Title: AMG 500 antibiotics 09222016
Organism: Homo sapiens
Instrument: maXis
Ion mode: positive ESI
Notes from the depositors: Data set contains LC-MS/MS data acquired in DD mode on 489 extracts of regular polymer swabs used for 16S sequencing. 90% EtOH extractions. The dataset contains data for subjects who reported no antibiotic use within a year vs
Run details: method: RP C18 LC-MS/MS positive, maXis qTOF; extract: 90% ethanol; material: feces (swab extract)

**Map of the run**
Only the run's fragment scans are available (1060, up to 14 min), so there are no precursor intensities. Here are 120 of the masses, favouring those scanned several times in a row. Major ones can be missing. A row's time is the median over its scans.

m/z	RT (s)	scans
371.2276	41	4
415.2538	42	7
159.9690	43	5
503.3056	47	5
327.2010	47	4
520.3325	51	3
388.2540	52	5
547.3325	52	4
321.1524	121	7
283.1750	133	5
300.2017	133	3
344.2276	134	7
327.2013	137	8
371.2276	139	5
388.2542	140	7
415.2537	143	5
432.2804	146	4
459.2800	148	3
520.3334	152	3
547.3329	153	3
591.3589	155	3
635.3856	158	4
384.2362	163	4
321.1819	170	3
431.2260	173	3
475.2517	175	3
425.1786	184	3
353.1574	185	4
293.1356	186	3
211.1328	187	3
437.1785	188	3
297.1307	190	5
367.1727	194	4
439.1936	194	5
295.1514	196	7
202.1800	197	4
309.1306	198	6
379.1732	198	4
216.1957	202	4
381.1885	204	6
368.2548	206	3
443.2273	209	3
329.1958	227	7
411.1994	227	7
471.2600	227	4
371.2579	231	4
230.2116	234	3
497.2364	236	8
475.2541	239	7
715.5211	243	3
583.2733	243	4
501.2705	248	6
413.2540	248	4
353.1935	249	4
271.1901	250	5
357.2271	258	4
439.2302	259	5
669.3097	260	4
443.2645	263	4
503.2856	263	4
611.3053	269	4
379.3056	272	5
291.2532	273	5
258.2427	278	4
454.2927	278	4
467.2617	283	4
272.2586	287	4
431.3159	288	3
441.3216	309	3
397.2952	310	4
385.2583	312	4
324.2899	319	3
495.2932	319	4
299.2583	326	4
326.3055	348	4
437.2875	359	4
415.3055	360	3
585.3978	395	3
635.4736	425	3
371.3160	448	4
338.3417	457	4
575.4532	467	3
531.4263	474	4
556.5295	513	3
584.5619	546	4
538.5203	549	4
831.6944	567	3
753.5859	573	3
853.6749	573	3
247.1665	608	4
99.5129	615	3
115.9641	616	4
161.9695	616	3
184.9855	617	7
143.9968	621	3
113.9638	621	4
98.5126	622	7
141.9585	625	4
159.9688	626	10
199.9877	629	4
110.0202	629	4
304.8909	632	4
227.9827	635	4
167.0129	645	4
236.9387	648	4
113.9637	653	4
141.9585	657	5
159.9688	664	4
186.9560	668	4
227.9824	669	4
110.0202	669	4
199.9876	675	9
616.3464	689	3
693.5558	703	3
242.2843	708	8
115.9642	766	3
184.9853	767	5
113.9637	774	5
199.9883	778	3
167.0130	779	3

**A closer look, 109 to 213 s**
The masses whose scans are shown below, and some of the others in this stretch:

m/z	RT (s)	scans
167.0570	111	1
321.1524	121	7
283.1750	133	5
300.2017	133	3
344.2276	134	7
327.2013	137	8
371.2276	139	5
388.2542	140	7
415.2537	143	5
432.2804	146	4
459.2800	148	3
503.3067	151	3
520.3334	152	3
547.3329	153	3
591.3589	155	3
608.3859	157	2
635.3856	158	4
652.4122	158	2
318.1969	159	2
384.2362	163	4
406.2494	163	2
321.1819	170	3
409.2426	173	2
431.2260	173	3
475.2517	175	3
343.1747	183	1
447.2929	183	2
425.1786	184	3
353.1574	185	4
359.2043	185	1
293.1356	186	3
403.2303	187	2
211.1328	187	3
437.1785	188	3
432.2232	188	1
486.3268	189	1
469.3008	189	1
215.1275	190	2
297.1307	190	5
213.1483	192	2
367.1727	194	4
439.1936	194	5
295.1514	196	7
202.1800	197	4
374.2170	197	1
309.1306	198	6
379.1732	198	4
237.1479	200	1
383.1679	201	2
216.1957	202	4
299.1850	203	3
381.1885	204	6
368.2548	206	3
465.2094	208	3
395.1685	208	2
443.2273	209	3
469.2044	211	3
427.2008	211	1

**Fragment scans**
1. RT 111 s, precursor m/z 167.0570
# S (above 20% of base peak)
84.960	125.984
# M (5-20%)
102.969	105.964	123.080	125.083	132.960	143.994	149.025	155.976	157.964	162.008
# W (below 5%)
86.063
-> Best ion formula, uncertain: C6H7N4O2+. This spectrum alone may not be enough to confirm it. Much of the strong signal is not assigned to this ion.

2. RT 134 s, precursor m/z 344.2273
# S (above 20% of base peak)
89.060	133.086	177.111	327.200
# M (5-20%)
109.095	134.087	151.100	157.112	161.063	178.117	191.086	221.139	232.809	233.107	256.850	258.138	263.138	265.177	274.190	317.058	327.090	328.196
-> Likely heptaethylene glycol, OCCOCCOCCOCCOCCOCCOCCO (C14H30O8, [M+NH4]+). Likely class: Organooxygen compounds. A better scan would help confirm this.
Ranked candidates for C14H30O8 [M+NH4]+:
- heptaethylene glycol, OCCOCCOCCOCCOCCOCCOCCO (0.89)
- other (0.11)
Assigned peaks:
- m/z 89.060 C4H9O2+ (*CCOCCO)
- m/z 133.086 C6H13O3+ (*CCOCCOCCO)
- m/z 177.111 C8H17O4+ (*CCOCCOCCOCCO)
- m/z 327.200 C14H31O8+ (NH3 lost)
- m/z 328.196 C13H30NO8+ (CH4 lost)

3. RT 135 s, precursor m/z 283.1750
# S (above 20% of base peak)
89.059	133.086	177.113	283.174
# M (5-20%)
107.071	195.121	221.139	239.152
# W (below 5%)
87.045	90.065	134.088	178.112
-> [M+H]+ of Hexaethylene glycol (C12H26O7); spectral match. OCCOCCOCCOCCOCCOCCO. Class: Organic oxygen compounds > Organooxygen compounds.
Assigned peaks:
- m/z 89.059 C4H9O2+ (*CCOCCO)
- m/z 133.086 C6H13O3+ (*CCOCCOCCO)
- m/z 177.113 C8H17O4+ (*CCOCCOCCOCCO)
- m/z 283.174 C12H27O7+ precursor

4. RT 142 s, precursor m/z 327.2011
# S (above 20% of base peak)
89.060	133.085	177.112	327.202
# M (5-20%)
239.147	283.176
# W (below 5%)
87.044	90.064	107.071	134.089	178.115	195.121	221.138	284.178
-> Elutes with scan 2, and the two masses fit one molecule, C14H30O8, as [M+NH4]+ there and [M+H]+ here. The ion is then C14H31O8+.
Assigned peaks:
- m/z 89.060 C4H9O2+
- m/z 107.071 C4H11O3+
- m/z 133.085 C6H13O3+
- m/z 177.112 C8H17O4+
- m/z 239.147 C10H23O6+ (C4H8O2 lost)
- m/z 283.176 C12H27O7+ (C2H4O lost)
- m/z 327.202 C14H31O8+ precursor

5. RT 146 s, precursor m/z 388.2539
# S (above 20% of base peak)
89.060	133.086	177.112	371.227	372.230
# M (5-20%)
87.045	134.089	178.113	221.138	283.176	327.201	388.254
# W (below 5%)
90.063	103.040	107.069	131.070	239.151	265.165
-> [M+NH4]+ of C16H34O9: Octaethylene glycol, OCCOCCOCCOCCOCCOCCOCCOCCO. Likely class: Organooxygen compounds.
Ranked candidates for C16H34O9 [M+NH4]+:
- Octaethylene glycol, OCCOCCOCCOCCOCCOCCOCCOCCO (0.91)
- other (0.09)
Assigned peaks:
- m/z 87.045 C4H7O2+
- m/z 89.060 C4H9O2+ (*CCOCCO)
- m/z 133.086 C6H13O3+ (*CCOCCOCCO)
- m/z 177.112 C8H17O4+ (*CCOCCOCCOCCO)
- m/z 283.176 C12H27O7+ (*OCCOCCOCCOCCOCCOCCO)
- m/z 327.201 C14H31O8+ (*OCCOCCOCCOCCOCCOCCOCCO)
- m/z 371.227 C16H35O9+ (NH3 lost)
- m/z 388.254 C16H38NO9+ precursor

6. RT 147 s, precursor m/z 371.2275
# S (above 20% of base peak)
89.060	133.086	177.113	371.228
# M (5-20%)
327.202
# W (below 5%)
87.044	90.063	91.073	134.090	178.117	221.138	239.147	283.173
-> Elutes with scan 5, and together they fit one molecule, C16H34O9, as [M+NH4]+ there and [M+H]+ here. [M+H]+ of C16H34O9: Octaethylene glycol, OCCOCCOCCOCCOCCOCCOCCOCCO. Likely class: Organooxygen compounds.
Ranked candidates for C16H34O9 [M+H]+:
- Octaethylene glycol, OCCOCCOCCOCCOCCOCCOCCOCCO (0.92)
- other (0.08)
Assigned peaks:
- m/z 87.044 C4H7O2+
- m/z 89.060 C4H9O2+ (*CCOCCO)
- m/z 133.086 C6H13O3+ (*CCOCCOCCO)
- m/z 177.113 C8H17O4+ (*CCOCCOCCOCCO)
- m/z 221.138 C10H21O5+ (*CCOCCOCCOCCOCCO)
- m/z 327.202 C14H31O8+ (C2H4O lost)
- m/z 371.228 C16H35O9+ precursor

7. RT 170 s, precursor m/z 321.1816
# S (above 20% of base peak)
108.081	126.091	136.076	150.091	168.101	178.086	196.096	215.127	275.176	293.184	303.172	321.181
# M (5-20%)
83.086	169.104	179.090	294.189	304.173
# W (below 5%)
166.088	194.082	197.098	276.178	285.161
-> C17H25N2O4+; most likely C17H24N2O4 as [M+H]+. No structure assigned.
Assigned peaks:
- m/z 83.086 C6H11+
- m/z 108.081 C7H10N+
- m/z 126.091 C7H12NO+
- m/z 136.076 C8H10NO+
- m/z 150.091 C9H12NO+
- m/z 168.101 C9H14NO2+
- m/z 178.086 C10H12NO2+
- m/z 194.082 C10H12NO3+
- m/z 196.096 C10H14NO3+
- m/z 215.127 C11H19O4+
- m/z 275.176 C16H23N2O2+ (CH2O2 lost)
- m/z 285.161 C17H21N2O2+ (2 H2O lost)
- m/z 293.184 C16H25N2O3+ (CO lost)
- m/z 303.172 C17H23N2O3+ (H2O lost)
- m/z 321.181 C17H25N2O4+ precursor

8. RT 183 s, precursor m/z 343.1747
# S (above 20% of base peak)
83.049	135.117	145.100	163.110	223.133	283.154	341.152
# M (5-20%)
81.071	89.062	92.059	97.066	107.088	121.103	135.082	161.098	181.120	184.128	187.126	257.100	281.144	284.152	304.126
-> C17H27O7+; most likely C17H26O7 as [M+H]+. No structure assigned.

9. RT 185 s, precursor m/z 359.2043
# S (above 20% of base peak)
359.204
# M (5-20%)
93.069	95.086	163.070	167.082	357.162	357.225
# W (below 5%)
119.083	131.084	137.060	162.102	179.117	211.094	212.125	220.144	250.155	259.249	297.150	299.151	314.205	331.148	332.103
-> Small ions: 162.102 C9H12N3+, 95.086 C7H11+, 93.069 C7H9+. Formula: undetermined. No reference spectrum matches.

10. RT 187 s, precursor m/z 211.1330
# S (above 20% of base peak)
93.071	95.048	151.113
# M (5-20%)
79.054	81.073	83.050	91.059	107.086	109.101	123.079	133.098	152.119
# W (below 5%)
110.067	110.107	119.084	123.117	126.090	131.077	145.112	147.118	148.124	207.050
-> Ion formula C12H19O3+; adduct and structure open. A better scan would help confirm this.

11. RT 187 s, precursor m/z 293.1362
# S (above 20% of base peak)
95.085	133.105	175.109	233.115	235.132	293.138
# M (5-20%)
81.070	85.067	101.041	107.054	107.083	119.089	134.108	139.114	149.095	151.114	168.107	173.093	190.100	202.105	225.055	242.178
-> Ion formula C14H22NaO5+; adduct and structure open.
Ranked candidates for C14H22O5 [M+Na]+:
- CC(=O)OCC1C2(C)CCC(O2)C1(C)COC(C)=O (0.14)
- CC(=O)OC1OC2(C)CCC3C(C)CCCC13OO2 (0.05)
- other (0.81)
Assigned peaks:
- m/z 81.070 C6H9+
- m/z 95.085 C7H11+
- m/z 134.108 C10H14+•
- m/z 149.095 C8H14NaO+
- m/z 173.093 C10H14NaO+
- m/z 175.109 C10H16NaO+
- m/z 190.100 C12H14O2+•
- m/z 233.115 C12H18NaO3+ (C2H4O2 lost)
- m/z 235.132 C14H19O3+
- m/z 293.138 C14H22NaO5+ precursor

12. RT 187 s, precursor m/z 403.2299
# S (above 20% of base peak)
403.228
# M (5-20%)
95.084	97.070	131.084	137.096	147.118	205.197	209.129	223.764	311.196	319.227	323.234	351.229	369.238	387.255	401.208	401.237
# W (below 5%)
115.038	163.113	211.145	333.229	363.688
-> Best ion formula, uncertain: C24H35O3S+. A better scan would help confirm this.

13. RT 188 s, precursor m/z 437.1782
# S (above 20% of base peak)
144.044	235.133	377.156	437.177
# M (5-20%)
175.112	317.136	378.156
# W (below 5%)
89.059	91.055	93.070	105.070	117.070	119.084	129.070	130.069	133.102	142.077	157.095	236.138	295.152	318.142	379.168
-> C20H30NaO9+; most likely C20H30O9 as [M+Na]+. No structure assigned. Likely class: Carboxylic acids and derivatives.
Ranked candidates for C20H30O9 [M+Na]+:
- C=C(CCOC(C)=O)CC1CC(OC(C)=O)C(OC(C)=O)C(CCOC(C)=O)O1 (0.11)
- CC(=O)OC(C)CC(CC(CC1CC2CC(CC(=O)O2)O1)OC(C)=O)OC(C)=O (in silico) (0.09)
- CC(=O)OC(C)CC(CC(CC1CC(OC(C)=O)C=CO1)OC(C)=O)OC(C)=O (in silico) (0.05)
- C=CC(CC(COC(C)=O)OC(C)=O)OC(C=C)CC(COC(C)=O)OC(C)=O (0.04)
- other (0.71)
Assigned peaks:
- m/z 91.055 C7H7+
- m/z 105.070 C8H9+
- m/z 175.112 C12H15O+
- m/z 235.133 C14H19O3+
- m/z 295.152 C14H24NaO5+
- m/z 317.136 C16H22NaO5+
- m/z 377.156 C18H26NaO7+ (C2H4O2 lost)
- m/z 437.177 C20H30NaO9+ precursor

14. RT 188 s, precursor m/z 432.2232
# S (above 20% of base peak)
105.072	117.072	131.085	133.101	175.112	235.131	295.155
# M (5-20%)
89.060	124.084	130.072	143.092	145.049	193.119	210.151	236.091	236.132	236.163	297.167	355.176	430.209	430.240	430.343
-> Comes out with scan 13, and together they fit one molecule, C20H30O9, as [M+Na]+ there and [M+NH4]+ here. That would make the ion C20H34NO9+.
Assigned peaks:
- m/z 89.060 C4H9O2+
- m/z 131.085 C10H11+
- m/z 133.101 C10H13+
- m/z 145.049 C6H9O4+
- m/z 175.112 C12H15O+
- m/z 235.131 C14H19O3+
- m/z 236.091 C12H14NO4+
- m/z 236.163 C14H22NO2+
- m/z 295.155 C16H23O5+
- m/z 355.176 C18H27O7+ (C2H7NO2 lost)

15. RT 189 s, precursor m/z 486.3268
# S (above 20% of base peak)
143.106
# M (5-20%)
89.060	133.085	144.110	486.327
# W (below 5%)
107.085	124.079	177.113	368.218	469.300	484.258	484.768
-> Tentatively CCCCCC(=O)OCCOCCOCCOCCOCCOCCOCCOCCO (C22H44O10, [M+NH4]+).
Ranked candidates for C22H44O10 [M+NH4]+:
- CCCCCC(=O)OCCOCCOCCOCCOCCOCCOCCOCCO (0.50)
- other (0.50)
Assigned peaks:
- m/z 89.060 C4H9O2+
- m/z 133.085 C6H13O3+
- m/z 143.106 C8H15O2+
- m/z 486.327 C22H48NO10+ precursor

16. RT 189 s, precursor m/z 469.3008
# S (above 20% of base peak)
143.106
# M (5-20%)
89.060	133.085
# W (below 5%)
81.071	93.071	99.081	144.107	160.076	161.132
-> Comes out with scan 15, and together they fit one molecule, C22H44O10, as [M+NH4]+ there and [M+H]+ here. The ion is then C22H45O10+.
Assigned peaks:
- m/z 89.060 C4H9O2+
- m/z 133.085 C6H13O3+
- m/z 143.106 C8H15O2+

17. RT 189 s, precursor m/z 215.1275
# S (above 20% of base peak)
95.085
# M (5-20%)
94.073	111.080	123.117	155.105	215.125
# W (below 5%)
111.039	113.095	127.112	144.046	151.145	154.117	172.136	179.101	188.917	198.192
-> C11H19O4+; most likely C11H18O4 as [M+H]+. No structure assigned. A better scan would help confirm this.
Ranked candidates for C11H18O4 [M+H]+:
- [2-(acetyloxymethyl)cyclopentyl]methyl acetate, CC(=O)OCC1CCCC1COC(C)=O (0.09)
- [1-(acetyloxymethyl)cyclopentyl]methyl acetate, CC(=O)OCC1(COC(C)=O)CCCC1 (0.05)
- [(1R,2R)-2-acetyloxycycloheptyl] acetate, CC(=O)OC1CCCCCC1OC(C)=O (0.03)
- other (0.83)
Assigned peaks:
- m/z 95.085 C7H11+
- m/z 111.080 C7H11O+
- m/z 123.117 C9H15+ (C2H4O4 lost)
- m/z 127.112 C8H15O+ (C3H4O3 lost)

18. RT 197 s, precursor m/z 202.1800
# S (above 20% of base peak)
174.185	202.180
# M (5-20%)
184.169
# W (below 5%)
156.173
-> C11H24NO2+; most likely C11H23NO2 as [M+H]+. No structure assigned.
Ranked candidates for C11H23NO2 [M+H]+:
- CCCCCCCCN(C=O)CCO (in silico) (0.18)
- other (0.82)
Assigned peaks:
- m/z 174.185 C10H24NO+ (CO lost)
- m/z 184.169 C11H22NO+ (H2O lost)
- m/z 202.180 C11H24NO2+ precursor

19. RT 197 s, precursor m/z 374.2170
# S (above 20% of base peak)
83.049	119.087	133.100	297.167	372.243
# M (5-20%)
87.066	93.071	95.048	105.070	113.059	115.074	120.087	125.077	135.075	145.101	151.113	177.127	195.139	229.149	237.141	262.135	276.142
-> Best ion formula, uncertain: C18H32NO7+. Another ion of the same compound would help confirm this.
Assigned peaks:
- m/z 83.049 C5H7O+
- m/z 93.071 C7H9+
- m/z 95.048 C6H7O+
- m/z 105.070 C8H9+
- m/z 113.059 C6H9O2+
- m/z 115.074 C6H11O2+
- m/z 133.100 C10H13+
- m/z 145.101 C11H13+
- m/z 151.113 C10H15O+
- m/z 177.127 C12H17O+
- m/z 195.139 C12H19O2+

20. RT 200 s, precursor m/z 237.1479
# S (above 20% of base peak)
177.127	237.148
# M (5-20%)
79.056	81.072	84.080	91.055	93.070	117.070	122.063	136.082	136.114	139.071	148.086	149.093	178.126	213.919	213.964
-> Losses from the precursor: C2H4O2 to 177.127. Small ions: 117.070 C9H9+, 93.070 C7H9+, 84.080 C5H10N+. Formula: undetermined. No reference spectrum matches.

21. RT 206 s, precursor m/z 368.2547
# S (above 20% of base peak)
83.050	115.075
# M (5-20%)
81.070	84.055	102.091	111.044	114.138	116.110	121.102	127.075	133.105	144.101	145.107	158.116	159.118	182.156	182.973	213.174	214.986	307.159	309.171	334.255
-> Best ion formula, uncertain: C19H34N3O4+. A better scan would help confirm this.

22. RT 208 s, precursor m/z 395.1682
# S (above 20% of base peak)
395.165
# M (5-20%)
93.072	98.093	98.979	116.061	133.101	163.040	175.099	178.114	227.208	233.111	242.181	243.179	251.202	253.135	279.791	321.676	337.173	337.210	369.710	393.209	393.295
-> Best ion formula, uncertain: C18H28NaO8+. A better scan would help confirm this.

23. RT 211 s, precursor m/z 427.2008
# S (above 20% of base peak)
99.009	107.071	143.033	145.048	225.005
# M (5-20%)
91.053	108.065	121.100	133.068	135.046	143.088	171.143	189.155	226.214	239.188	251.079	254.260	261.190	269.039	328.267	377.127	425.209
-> Best ion formula, uncertain: C18H35O9S+. A better scan would help confirm this.

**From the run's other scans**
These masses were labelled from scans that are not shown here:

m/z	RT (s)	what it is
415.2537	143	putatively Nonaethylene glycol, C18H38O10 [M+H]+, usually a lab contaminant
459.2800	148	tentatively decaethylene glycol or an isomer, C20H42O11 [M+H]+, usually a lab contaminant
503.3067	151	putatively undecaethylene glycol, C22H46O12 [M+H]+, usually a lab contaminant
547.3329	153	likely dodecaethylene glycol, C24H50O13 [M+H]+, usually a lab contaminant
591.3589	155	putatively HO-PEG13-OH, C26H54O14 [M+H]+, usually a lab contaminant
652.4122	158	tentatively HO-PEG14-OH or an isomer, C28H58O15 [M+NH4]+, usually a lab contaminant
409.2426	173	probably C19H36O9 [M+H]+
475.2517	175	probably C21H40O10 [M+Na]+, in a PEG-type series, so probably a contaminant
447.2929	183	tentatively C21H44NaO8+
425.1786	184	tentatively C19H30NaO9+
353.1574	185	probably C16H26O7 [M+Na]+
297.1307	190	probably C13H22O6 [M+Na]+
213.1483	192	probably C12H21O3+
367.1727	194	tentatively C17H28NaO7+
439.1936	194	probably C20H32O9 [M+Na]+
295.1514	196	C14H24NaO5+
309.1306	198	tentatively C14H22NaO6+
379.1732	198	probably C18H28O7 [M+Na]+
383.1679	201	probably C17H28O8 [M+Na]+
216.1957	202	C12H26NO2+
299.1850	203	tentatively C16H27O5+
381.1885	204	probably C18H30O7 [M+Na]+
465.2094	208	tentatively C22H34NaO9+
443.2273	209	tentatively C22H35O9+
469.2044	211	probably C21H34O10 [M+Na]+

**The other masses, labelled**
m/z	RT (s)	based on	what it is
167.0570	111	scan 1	tentatively C6H7N4O2+ (the spectrum may be mixed)
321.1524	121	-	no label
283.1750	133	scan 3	putatively Hexaethylene glycol, C12H26O7 [M+H]+, usually a lab contaminant
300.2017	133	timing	probably [M+NH4]+ of the molecule that gives 283.1750 (putatively Hexaethylene glycol), usually a lab contaminant
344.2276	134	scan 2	likely heptaethylene glycol, C14H30O8 [M+NH4]+, usually a lab contaminant
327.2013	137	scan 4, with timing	probably [M+H]+ of the molecule that gives 344.2276 (likely heptaethylene glycol), usually a lab contaminant
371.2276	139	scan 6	Octaethylene glycol, C16H34O9 [M+H]+, usually a lab contaminant
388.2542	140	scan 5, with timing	probably [M+NH4]+ of the molecule that gives 371.2276 (Octaethylene glycol), usually a lab contaminant
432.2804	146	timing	probably [M+NH4]+ of the molecule that gives 415.2537 (putatively Nonaethylene glycol), usually a lab contaminant
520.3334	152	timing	probably [M+NH4]+ of the molecule that gives 503.3067 (putatively undecaethylene glycol), usually a lab contaminant
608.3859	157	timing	probably [M+NH4]+ of the molecule that gives 591.3589 (putatively HO-PEG13-OH), usually a lab contaminant
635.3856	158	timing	probably [M+H]+ of the molecule that gives 652.4122 (tentatively HO-PEG14-OH or an isomer), usually a lab contaminant
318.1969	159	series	probably an ethoxylated polymer, in a series with steps of C2H4O
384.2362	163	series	probably an ethoxylated polymer, in a series with steps of C2H4O
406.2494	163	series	probably an ethoxylated polymer, in a series with steps of C2H4O
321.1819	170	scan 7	probably C17H24N2O4 [M+H]+
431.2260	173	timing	probably [M+Na]+ of the molecule that gives 409.2426 (C19H36O9)
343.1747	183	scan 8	probably C17H26O7 [M+H]+, in a PEG-type series, so probably a contaminant
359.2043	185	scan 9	no label
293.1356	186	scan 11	C14H22NaO5+
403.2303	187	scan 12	tentatively C24H35O3S+
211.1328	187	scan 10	probably C12H19O3+
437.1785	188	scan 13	probably C20H30O9 [M+Na]+
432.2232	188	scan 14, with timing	probably [M+NH4]+ of the molecule that gives 437.1785 (C20H30O9)
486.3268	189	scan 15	tentatively CCCCCC(=O)OCCOCCOCCOCCOCCOCCOCCOCCO, C22H44O10 [M+NH4]+, usually a lab contaminant
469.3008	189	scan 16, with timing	probably [M+H]+ of the molecule that gives 486.3268 (tentatively CCCCCC(=O)OCCOCCOCCOCCOCCOCCOCCOCCO), usually a lab contaminant
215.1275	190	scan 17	probably C11H18O4 [M+H]+
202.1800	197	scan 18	probably C11H23NO2 [M+H]+
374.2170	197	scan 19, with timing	probably [M+NH4]+ of the molecule that gives 379.1732 (C18H28O7)
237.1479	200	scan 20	no label
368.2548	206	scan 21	tentatively C19H34N3O4+
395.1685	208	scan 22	tentatively C18H28NaO8+
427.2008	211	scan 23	tentatively C18H35O9S+

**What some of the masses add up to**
- At 133 s, 2 masses probably come from one molecule, putatively Hexaethylene glycol (C12H26O7), usually a lab contaminant: 283.1750 [M+H]+ and 300.2017 [M+NH4]+.
- At 134 s, 2 masses probably come from one molecule, likely heptaethylene glycol (C14H30O8), usually a lab contaminant: 344.2276 [M+NH4]+ and 327.2013 [M+H]+.
- At 139 s, 2 masses probably come from one molecule, Octaethylene glycol (C16H34O9), usually a lab contaminant: 371.2276 [M+H]+ and 388.2542 [M+NH4]+.
- At 143 s, 2 masses probably come from one molecule, putatively Nonaethylene glycol (C18H38O10), usually a lab contaminant: 415.2537 [M+H]+ and 432.2804 [M+NH4]+.
- At 151 s, 2 masses probably come from one molecule, putatively undecaethylene glycol (C22H46O12), usually a lab contaminant: 503.3067 [M+H]+ and 520.3334 [M+NH4]+.
- At 155 s, 2 masses probably come from one molecule, putatively HO-PEG13-OH (C26H54O14), usually a lab contaminant: 591.3589 [M+H]+ and 608.3859 [M+NH4]+.
- At 158 s, 2 masses probably come from one molecule, tentatively HO-PEG14-OH or an isomer (C28H58O15), usually a lab contaminant: 652.4122 [M+NH4]+ and 635.3856 [M+H]+.
- At 173 s, 2 masses probably come from one molecule, C19H36O9: 409.2426 [M+H]+ and 431.2260 [M+Na]+.
- At 188 s, 2 masses probably come from one molecule, C20H30O9: 437.1785 [M+Na]+ and 432.2232 [M+NH4]+.
- At 189 s, 2 masses probably come from one molecule, tentatively CCCCCC(=O)OCCOCCOCCOCCOCCOCCOCCOCCO (C22H44O10), usually a lab contaminant: 486.3268 [M+NH4]+ and 469.3008 [M+H]+.
- At 198 s, 2 masses probably come from one molecule, C18H28O7: 379.1732 [M+Na]+ and 374.2170 [M+NH4]+.